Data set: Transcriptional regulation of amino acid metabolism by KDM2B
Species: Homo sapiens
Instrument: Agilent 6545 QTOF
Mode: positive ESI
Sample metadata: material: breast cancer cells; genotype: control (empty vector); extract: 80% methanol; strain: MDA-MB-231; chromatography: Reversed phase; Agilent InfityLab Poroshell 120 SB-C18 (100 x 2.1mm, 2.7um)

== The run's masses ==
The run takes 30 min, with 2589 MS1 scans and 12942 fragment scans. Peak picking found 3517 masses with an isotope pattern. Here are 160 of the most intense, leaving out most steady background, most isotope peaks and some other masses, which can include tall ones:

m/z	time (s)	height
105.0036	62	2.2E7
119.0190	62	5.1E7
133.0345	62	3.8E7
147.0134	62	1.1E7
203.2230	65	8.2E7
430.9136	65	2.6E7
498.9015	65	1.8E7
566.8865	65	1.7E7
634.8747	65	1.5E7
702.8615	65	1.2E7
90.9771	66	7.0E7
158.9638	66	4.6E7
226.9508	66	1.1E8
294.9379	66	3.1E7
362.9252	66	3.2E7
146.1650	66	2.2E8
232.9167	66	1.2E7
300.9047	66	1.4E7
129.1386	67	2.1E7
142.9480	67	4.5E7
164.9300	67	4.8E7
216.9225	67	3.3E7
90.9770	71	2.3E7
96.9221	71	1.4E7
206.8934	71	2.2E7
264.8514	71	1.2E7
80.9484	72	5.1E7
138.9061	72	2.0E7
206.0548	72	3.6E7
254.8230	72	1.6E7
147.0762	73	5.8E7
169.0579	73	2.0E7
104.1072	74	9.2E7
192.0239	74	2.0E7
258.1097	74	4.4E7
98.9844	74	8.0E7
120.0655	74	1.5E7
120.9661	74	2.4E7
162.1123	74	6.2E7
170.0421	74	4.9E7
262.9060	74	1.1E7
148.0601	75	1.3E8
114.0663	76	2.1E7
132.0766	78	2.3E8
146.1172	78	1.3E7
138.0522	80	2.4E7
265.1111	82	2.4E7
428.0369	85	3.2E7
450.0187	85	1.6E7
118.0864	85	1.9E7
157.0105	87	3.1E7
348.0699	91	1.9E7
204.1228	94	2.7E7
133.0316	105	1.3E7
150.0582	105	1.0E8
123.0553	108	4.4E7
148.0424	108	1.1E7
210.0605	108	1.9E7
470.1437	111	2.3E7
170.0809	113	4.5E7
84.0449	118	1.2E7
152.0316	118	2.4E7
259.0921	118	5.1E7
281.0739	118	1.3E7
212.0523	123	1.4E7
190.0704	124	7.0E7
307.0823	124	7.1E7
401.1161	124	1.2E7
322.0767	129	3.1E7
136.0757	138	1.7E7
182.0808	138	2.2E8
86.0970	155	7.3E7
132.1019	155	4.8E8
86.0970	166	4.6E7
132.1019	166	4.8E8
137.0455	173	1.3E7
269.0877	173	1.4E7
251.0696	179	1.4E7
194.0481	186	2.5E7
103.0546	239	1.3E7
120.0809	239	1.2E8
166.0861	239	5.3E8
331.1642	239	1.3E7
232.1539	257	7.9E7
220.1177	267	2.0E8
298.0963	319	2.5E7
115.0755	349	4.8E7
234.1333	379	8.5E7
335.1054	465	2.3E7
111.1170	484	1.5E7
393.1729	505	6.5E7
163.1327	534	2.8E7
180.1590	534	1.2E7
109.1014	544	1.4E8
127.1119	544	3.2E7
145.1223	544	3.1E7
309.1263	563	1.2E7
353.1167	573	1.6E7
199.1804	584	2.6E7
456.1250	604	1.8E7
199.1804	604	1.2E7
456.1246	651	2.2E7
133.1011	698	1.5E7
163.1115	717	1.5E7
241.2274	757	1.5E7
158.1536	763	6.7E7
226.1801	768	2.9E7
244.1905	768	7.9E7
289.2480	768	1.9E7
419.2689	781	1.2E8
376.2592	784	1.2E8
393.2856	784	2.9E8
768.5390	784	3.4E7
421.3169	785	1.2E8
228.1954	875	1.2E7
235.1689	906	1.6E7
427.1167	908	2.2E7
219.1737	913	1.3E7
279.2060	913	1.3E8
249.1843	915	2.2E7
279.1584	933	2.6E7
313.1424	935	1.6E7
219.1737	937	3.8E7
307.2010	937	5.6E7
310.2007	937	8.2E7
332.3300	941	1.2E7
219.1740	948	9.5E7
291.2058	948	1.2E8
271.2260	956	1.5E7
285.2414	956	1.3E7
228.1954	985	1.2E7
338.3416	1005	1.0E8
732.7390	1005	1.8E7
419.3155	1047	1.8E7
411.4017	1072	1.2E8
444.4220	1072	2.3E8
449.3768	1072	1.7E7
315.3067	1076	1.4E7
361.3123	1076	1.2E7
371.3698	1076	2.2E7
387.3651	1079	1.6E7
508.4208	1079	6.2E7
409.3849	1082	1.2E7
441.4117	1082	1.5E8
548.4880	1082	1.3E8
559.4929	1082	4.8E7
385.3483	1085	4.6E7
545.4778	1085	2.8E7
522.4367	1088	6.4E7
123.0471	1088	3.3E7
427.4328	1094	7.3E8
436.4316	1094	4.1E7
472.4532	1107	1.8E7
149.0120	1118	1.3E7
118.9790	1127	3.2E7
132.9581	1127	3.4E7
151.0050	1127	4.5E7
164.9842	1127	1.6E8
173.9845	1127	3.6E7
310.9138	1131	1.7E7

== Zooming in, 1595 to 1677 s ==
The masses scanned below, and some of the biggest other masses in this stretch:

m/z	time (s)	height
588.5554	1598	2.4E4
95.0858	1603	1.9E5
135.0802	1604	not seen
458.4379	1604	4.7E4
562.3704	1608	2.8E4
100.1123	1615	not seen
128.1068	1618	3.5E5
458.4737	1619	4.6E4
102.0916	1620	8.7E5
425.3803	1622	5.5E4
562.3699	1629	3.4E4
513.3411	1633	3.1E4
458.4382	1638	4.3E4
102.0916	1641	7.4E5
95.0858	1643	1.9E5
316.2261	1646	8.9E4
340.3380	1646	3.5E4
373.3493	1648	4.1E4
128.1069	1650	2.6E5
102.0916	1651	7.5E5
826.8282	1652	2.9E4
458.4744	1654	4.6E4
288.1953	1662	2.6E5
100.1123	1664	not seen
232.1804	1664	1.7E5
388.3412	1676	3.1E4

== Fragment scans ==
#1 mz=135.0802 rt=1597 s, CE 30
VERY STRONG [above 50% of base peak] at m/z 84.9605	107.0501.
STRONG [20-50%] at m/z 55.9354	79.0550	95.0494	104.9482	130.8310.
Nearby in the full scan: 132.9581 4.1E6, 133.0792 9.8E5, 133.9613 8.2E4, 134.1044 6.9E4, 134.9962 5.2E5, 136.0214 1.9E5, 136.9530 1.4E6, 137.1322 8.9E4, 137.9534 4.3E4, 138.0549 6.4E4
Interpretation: Ion formula C9H11O+; adduct and structure open.
Annotated peaks:
m/z 79.0550 C6H7+ loss of C3H4O
m/z 95.0494 C6H7O+ loss of C3H4
m/z 107.0501 C7H7O+ loss of C2H4

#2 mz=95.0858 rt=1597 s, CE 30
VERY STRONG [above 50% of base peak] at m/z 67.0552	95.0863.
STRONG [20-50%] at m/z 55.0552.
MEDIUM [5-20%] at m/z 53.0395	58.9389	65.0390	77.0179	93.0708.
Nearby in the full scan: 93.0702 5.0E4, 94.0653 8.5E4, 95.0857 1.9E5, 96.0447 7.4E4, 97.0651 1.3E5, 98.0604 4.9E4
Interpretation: Ion formula C7H11+; adduct and structure open.
Annotated peaks:
m/z 53.0395 C4H5+ loss of C3H6
m/z 55.0552 C4H7+ loss of C3H4
m/z 65.0390 C5H5+ loss of C2H6
m/z 67.0552 C5H7+ loss of C2H4
m/z 95.0863 C7H11+ (precursor)

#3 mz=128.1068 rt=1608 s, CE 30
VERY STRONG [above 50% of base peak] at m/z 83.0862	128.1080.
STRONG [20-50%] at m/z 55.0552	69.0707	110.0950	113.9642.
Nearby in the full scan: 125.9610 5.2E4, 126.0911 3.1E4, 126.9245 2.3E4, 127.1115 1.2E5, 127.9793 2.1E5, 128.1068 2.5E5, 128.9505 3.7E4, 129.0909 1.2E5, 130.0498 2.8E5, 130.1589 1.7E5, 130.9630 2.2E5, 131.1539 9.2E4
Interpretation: Ion formula C7H14NO+; adduct and structure open.
Annotated peaks:
m/z 55.0552 C4H7+ loss of C3H7NO
m/z 69.0707 C5H9+ loss of C2H5NO
m/z 83.0862 C6H11+ loss of CH3NO
m/z 128.1080 C7H14NO+ (precursor)

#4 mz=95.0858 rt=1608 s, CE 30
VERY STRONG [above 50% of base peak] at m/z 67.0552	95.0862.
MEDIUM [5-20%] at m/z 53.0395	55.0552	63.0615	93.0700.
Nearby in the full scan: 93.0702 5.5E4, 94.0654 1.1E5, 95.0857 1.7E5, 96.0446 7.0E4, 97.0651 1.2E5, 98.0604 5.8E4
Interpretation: Ion formula C7H11+; adduct and structure open.
Annotated peaks:
m/z 53.0395 C4H5+ loss of C3H6
m/z 55.0552 C4H7+ loss of C3H4
m/z 67.0552 C5H7+ loss of C2H4
m/z 95.0862 C7H11+ (precursor)

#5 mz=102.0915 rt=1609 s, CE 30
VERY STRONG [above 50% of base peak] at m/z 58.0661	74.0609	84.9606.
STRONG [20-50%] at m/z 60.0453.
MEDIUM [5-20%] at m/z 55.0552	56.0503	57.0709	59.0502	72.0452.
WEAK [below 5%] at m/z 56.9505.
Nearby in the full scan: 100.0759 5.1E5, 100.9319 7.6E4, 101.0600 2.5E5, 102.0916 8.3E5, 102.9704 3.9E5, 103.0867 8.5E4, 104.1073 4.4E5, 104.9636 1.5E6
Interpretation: Ion formula C5H12NO+; adduct and structure open.
Annotated peaks:
m/z 55.0552 C4H7+ loss of CH5NO
m/z 56.0503 C3H6N+ loss of C2H6O
m/z 57.0709 C4H9+ loss of CH3NO
m/z 58.0661 C3H8N+ loss of C2H4O
m/z 59.0502 C3H7O+ loss of C2H5N
m/z 60.0453 C2H6NO+ loss of C3H6
m/z 72.0452 C3H6NO+ loss of C2H6
m/z 74.0609 C3H8NO+ loss of C2H4

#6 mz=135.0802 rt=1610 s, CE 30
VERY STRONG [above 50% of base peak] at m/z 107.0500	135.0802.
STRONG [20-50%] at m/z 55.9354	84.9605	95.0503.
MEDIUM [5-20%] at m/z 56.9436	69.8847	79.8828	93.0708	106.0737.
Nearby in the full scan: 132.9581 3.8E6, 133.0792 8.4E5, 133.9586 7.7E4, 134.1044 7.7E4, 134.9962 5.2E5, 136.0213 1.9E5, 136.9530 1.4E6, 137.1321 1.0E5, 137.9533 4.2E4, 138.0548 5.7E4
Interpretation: Ion formula C9H11O+; adduct and structure open.
Annotated peaks:
m/z 93.0708 C7H9+ loss of C2H2O
m/z 95.0503 C6H7O+ loss of C3H4
m/z 107.0500 C7H7O+ loss of C2H4
m/z 135.0802 C9H11O+ (precursor)

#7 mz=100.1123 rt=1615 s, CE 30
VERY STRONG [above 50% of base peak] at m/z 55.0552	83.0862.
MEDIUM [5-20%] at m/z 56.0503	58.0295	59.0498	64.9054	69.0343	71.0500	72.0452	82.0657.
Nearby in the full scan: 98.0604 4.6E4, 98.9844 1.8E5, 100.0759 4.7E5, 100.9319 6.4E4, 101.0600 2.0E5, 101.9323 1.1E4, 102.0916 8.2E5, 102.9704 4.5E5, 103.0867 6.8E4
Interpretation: Likely formula C6H13N ([M+H]+, ion C6H14N+).
Annotated peaks:
m/z 55.0552 C4H7+ loss of C2H7N
m/z 56.0503 C3H6N+ loss of C3H8
m/z 83.0862 C6H11+ loss of NH3
Chance of each structure for C6H13N [M+H]+:
Cyclohexylamine, NC1CCCCC1, p=43%
something else, p=57%

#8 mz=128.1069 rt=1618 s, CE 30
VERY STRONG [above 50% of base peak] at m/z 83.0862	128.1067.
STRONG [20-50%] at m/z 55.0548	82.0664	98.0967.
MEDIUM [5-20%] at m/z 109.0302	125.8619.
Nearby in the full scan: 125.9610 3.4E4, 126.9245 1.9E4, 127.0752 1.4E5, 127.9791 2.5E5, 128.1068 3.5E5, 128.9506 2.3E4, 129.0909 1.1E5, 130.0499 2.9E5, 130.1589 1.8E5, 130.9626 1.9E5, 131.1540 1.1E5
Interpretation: Ion formula C7H14NO+; adduct and structure open.
Annotated peaks:
m/z 55.0548 C4H7+ loss of C3H7NO
m/z 82.0664 C5H8N+ loss of C2H6O
m/z 83.0862 C6H11+ loss of CH3NO
m/z 98.0967 C6H12N+ loss of CH2O
m/z 128.1067 C7H14NO+ (precursor)
Chance of each structure for C7H13NO [M+H]+:
N-Cyclohexylformamide, O=CNC1CCCCC1, p=20%
something else, p=80%

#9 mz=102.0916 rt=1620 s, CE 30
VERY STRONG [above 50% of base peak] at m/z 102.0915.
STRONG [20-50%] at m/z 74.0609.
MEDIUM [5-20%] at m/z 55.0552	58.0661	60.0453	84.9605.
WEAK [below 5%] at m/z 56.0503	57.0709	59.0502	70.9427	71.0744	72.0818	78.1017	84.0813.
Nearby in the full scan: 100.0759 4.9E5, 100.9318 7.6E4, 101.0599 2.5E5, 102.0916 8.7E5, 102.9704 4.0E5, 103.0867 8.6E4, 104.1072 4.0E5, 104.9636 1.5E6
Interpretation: Ion formula C5H12NO+; adduct and structure open.
Annotated peaks:
m/z 55.0552 C4H7+ loss of CH5NO
m/z 56.0503 C3H6N+ loss of C2H6O
m/z 57.0709 C4H9+ loss of CH3NO
m/z 58.0661 C3H8N+ loss of C2H4O
m/z 59.0502 C3H7O+ loss of C2H5N
m/z 60.0453 C2H6NO+ loss of C3H6
m/z 72.0818 C4H10N+ loss of CH2O
m/z 74.0609 C3H8NO+ loss of C2H4
m/z 84.0813 C5H10N+ loss of H2O
m/z 102.0915 C5H12NO+ (precursor)

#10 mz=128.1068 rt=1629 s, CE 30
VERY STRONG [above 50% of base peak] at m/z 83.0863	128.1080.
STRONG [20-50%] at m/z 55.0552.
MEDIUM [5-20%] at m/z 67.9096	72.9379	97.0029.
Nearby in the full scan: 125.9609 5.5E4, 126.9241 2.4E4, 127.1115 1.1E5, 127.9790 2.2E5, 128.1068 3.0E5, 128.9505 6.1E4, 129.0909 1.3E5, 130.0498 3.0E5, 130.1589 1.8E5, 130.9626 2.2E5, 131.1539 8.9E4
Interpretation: Ion formula C7H14NO+; adduct and structure open.
Annotated peaks:
m/z 55.0552 C4H7+ loss of C3H7NO
m/z 83.0863 C6H11+ loss of CH3NO
m/z 128.1080 C7H14NO+ (precursor)

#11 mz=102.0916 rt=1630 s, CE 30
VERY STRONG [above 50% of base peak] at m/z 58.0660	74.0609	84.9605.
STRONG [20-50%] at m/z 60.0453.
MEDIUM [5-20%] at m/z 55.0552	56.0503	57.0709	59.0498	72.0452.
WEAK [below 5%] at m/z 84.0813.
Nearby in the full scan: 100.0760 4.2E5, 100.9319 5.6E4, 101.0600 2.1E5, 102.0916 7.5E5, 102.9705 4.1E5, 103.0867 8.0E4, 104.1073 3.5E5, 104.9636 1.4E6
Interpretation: Ion formula C5H12NO+; adduct and structure open.
Annotated peaks:
m/z 55.0552 C4H7+ loss of CH5NO
m/z 56.0503 C3H6N+ loss of C2H6O
m/z 57.0709 C4H9+ loss of CH3NO
m/z 58.0660 C3H8N+ loss of C2H4O
m/z 59.0498 C3H7O+ loss of C2H5N
m/z 60.0453 C2H6NO+ loss of C3H6
m/z 72.0452 C3H6NO+ loss of C2H6
m/z 74.0609 C3H8NO+ loss of C2H4
m/z 84.0813 C5H10N+ loss of H2O

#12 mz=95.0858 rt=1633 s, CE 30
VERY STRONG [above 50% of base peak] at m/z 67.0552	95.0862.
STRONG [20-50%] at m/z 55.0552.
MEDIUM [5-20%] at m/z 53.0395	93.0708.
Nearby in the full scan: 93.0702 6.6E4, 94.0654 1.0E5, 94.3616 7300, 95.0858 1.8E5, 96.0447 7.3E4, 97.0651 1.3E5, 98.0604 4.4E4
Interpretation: Ion formula C7H11+; adduct and structure open.
Annotated peaks:
m/z 53.0395 C4H5+ loss of C3H6
m/z 55.0552 C4H7+ loss of C3H4
m/z 67.0552 C5H7+ loss of C2H4
m/z 95.0862 C7H11+ (precursor)

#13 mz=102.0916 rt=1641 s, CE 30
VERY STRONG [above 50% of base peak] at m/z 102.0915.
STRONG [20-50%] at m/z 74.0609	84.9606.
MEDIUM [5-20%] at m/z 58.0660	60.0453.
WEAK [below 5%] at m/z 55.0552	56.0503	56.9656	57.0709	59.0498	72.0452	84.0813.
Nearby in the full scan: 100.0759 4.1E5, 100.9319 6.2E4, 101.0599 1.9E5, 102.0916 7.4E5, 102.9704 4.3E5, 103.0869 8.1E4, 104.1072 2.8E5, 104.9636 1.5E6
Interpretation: Ion formula C5H12NO+; adduct and structure open.
Annotated peaks:
m/z 55.0552 C4H7+ loss of CH5NO
m/z 56.0503 C3H6N+ loss of C2H6O
m/z 57.0709 C4H9+ loss of CH3NO
m/z 58.0660 C3H8N+ loss of C2H4O
m/z 59.0498 C3H7O+ loss of C2H5N
m/z 60.0453 C2H6NO+ loss of C3H6
m/z 72.0452 C3H6NO+ loss of C2H6
m/z 74.0609 C3H8NO+ loss of C2H4
m/z 84.0813 C5H10N+ loss of H2O
m/z 102.0915 C5H12NO+ (precursor)

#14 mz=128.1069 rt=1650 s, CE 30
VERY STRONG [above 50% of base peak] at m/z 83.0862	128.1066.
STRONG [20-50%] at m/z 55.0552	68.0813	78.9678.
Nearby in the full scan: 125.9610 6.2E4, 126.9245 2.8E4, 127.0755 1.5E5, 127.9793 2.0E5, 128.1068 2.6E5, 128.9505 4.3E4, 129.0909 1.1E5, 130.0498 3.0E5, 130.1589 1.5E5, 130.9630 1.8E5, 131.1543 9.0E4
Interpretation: Ion formula C7H14NO+; adduct and structure open.
Annotated peaks:
m/z 55.0552 C4H7+ loss of C3H7NO
m/z 83.0862 C6H11+ loss of CH3NO
m/z 128.1066 C7H14NO+ (precursor)

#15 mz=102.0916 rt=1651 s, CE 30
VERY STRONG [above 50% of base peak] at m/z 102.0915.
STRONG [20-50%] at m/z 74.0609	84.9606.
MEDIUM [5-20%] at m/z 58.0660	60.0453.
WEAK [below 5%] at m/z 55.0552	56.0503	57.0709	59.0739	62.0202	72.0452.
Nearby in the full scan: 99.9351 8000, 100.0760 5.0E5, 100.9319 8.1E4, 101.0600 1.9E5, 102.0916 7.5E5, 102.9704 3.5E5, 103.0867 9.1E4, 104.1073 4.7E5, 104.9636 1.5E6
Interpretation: Ion formula C5H12NO+; adduct and structure open.
Annotated peaks:
m/z 55.0552 C4H7+ loss of CH5NO
m/z 56.0503 C3H6N+ loss of C2H6O
m/z 57.0709 C4H9+ loss of CH3NO
m/z 58.0660 C3H8N+ loss of C2H4O
m/z 60.0453 C2H6NO+ loss of C3H6
m/z 72.0452 C3H6NO+ loss of C2H6
m/z 74.0609 C3H8NO+ loss of C2H4
m/z 102.0915 C5H12NO+ (precursor)

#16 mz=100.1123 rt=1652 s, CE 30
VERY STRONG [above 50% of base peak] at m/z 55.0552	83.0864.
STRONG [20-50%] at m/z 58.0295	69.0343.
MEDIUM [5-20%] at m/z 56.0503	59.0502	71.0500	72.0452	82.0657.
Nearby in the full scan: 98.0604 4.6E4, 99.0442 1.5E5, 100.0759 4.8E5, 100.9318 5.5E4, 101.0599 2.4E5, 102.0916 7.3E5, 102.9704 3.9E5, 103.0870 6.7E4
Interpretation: Likely formula C6H13N ([M+H]+, ion C6H14N+).
Annotated peaks:
m/z 55.0552 C4H7+ loss of C2H7N
m/z 56.0503 C3H6N+ loss of C3H8
m/z 83.0864 C6H11+ loss of NH3
Chance of each structure for C6H13N [M+H]+:
Cyclohexylamine, NC1CCCCC1, p=43%
something else, p=57%

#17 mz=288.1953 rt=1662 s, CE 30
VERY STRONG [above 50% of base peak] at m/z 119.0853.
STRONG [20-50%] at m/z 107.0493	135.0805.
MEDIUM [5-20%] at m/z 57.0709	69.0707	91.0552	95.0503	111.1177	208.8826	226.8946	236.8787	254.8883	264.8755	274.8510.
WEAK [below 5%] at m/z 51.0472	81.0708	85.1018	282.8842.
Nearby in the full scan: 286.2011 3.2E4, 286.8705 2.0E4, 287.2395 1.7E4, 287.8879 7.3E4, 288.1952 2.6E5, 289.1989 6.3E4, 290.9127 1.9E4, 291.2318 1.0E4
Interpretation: Likely formula C18H22O2 ([M+NH4]+, ion C18H26NO2+).
Annotated peaks:
m/z 57.0709 C4H9+
m/z 69.0707 C5H9+
m/z 81.0708 C6H9+
m/z 91.0552 C7H7+
m/z 95.0503 C6H7O+
m/z 107.0493 C7H7O+
m/z 111.1177 C8H15+
m/z 119.0853 C9H11+
m/z 135.0805 C9H11O+
Chance of each structure for C18H22O2 [M+NH4]+:
Dicumyl peroxide, CC(C)(OOC(C)(C)c1ccccc1)c1ccccc1, p=10%
something else, p=90%

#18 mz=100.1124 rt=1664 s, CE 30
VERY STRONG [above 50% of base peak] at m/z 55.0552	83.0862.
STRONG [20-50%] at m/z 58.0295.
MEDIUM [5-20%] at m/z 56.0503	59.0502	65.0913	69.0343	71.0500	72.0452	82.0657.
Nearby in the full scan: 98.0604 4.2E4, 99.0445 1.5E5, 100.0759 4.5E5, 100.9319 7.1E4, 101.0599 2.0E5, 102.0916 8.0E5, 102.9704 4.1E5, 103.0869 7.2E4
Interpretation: Likely formula C6H13N ([M+H]+, ion C6H14N+).
Annotated peaks:
m/z 55.0552 C4H7+ loss of C2H7N
m/z 56.0503 C3H6N+ loss of C3H8
m/z 83.0862 C6H11+ loss of NH3
Chance of each structure for C6H13N [M+H]+:
Cyclohexylamine, NC1CCCCC1, p=43%
something else, p=57%

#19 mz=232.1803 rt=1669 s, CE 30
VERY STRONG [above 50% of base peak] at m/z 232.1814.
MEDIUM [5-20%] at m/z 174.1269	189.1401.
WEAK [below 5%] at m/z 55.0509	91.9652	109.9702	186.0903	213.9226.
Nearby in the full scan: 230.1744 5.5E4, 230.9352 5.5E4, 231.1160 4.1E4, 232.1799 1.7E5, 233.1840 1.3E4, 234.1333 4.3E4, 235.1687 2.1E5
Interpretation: Tentative composition C14H22N3+. This scan alone may not settle the call.
Annotated peaks:
m/z 189.1401 C12H17N2+ loss of C2H5N
m/z 232.1814 C14H22N3+ (precursor)

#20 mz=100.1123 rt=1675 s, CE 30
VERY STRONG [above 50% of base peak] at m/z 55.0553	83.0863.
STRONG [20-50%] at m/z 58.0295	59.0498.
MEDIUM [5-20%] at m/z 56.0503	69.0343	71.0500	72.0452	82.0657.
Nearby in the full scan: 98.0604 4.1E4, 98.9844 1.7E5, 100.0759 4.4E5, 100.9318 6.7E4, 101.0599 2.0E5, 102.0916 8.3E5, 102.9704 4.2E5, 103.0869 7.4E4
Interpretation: Likely formula C6H13N ([M+H]+, ion C6H14N+).
Annotated peaks:
m/z 55.0553 C4H7+ loss of C2H7N
m/z 56.0503 C3H6N+ loss of C3H8
m/z 83.0863 C6H11+ loss of NH3
Chance of each structure for C6H13N [M+H]+:
Cyclohexylamine, NC1CCCCC1, p=43%
something else, p=57%

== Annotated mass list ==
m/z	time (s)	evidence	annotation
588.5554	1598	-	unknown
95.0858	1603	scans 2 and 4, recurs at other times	C7H11+ (perhaps background, or a peak's tail)
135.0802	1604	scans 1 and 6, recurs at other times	C9H11O+ (not in the survey scan, so doubtful) (perhaps background, or a peak's tail)
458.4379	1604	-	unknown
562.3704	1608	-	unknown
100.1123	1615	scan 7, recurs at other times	probably C6H13N [M+H]+ (not in the survey scan, so doubtful) (perhaps background, or a peak's tail)
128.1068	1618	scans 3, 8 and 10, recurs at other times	C7H14NO+ (perhaps background, or a peak's tail)
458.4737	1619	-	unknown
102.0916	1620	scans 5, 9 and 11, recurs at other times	C5H12NO+ (perhaps background, or a peak's tail)
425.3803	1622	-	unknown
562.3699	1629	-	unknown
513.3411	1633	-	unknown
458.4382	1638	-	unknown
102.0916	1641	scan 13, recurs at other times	C5H12NO+ (perhaps background, or a peak's tail)
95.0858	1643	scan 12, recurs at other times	C7H11+ (perhaps background, or a peak's tail)
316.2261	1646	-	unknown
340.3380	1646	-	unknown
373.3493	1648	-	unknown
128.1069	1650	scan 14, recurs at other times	C7H14NO+ (perhaps background, or a peak's tail)
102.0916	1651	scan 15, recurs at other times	C5H12NO+ (perhaps background, or a peak's tail)
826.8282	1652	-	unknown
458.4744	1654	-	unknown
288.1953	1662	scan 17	probably C18H22O2 [M+NH4]+
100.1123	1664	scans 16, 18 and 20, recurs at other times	probably C6H13N [M+H]+ (not in the survey scan, so doubtful) (perhaps background, or a peak's tail)
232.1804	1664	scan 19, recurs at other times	tentatively C14H22N3+ (perhaps background, or a peak's tail)
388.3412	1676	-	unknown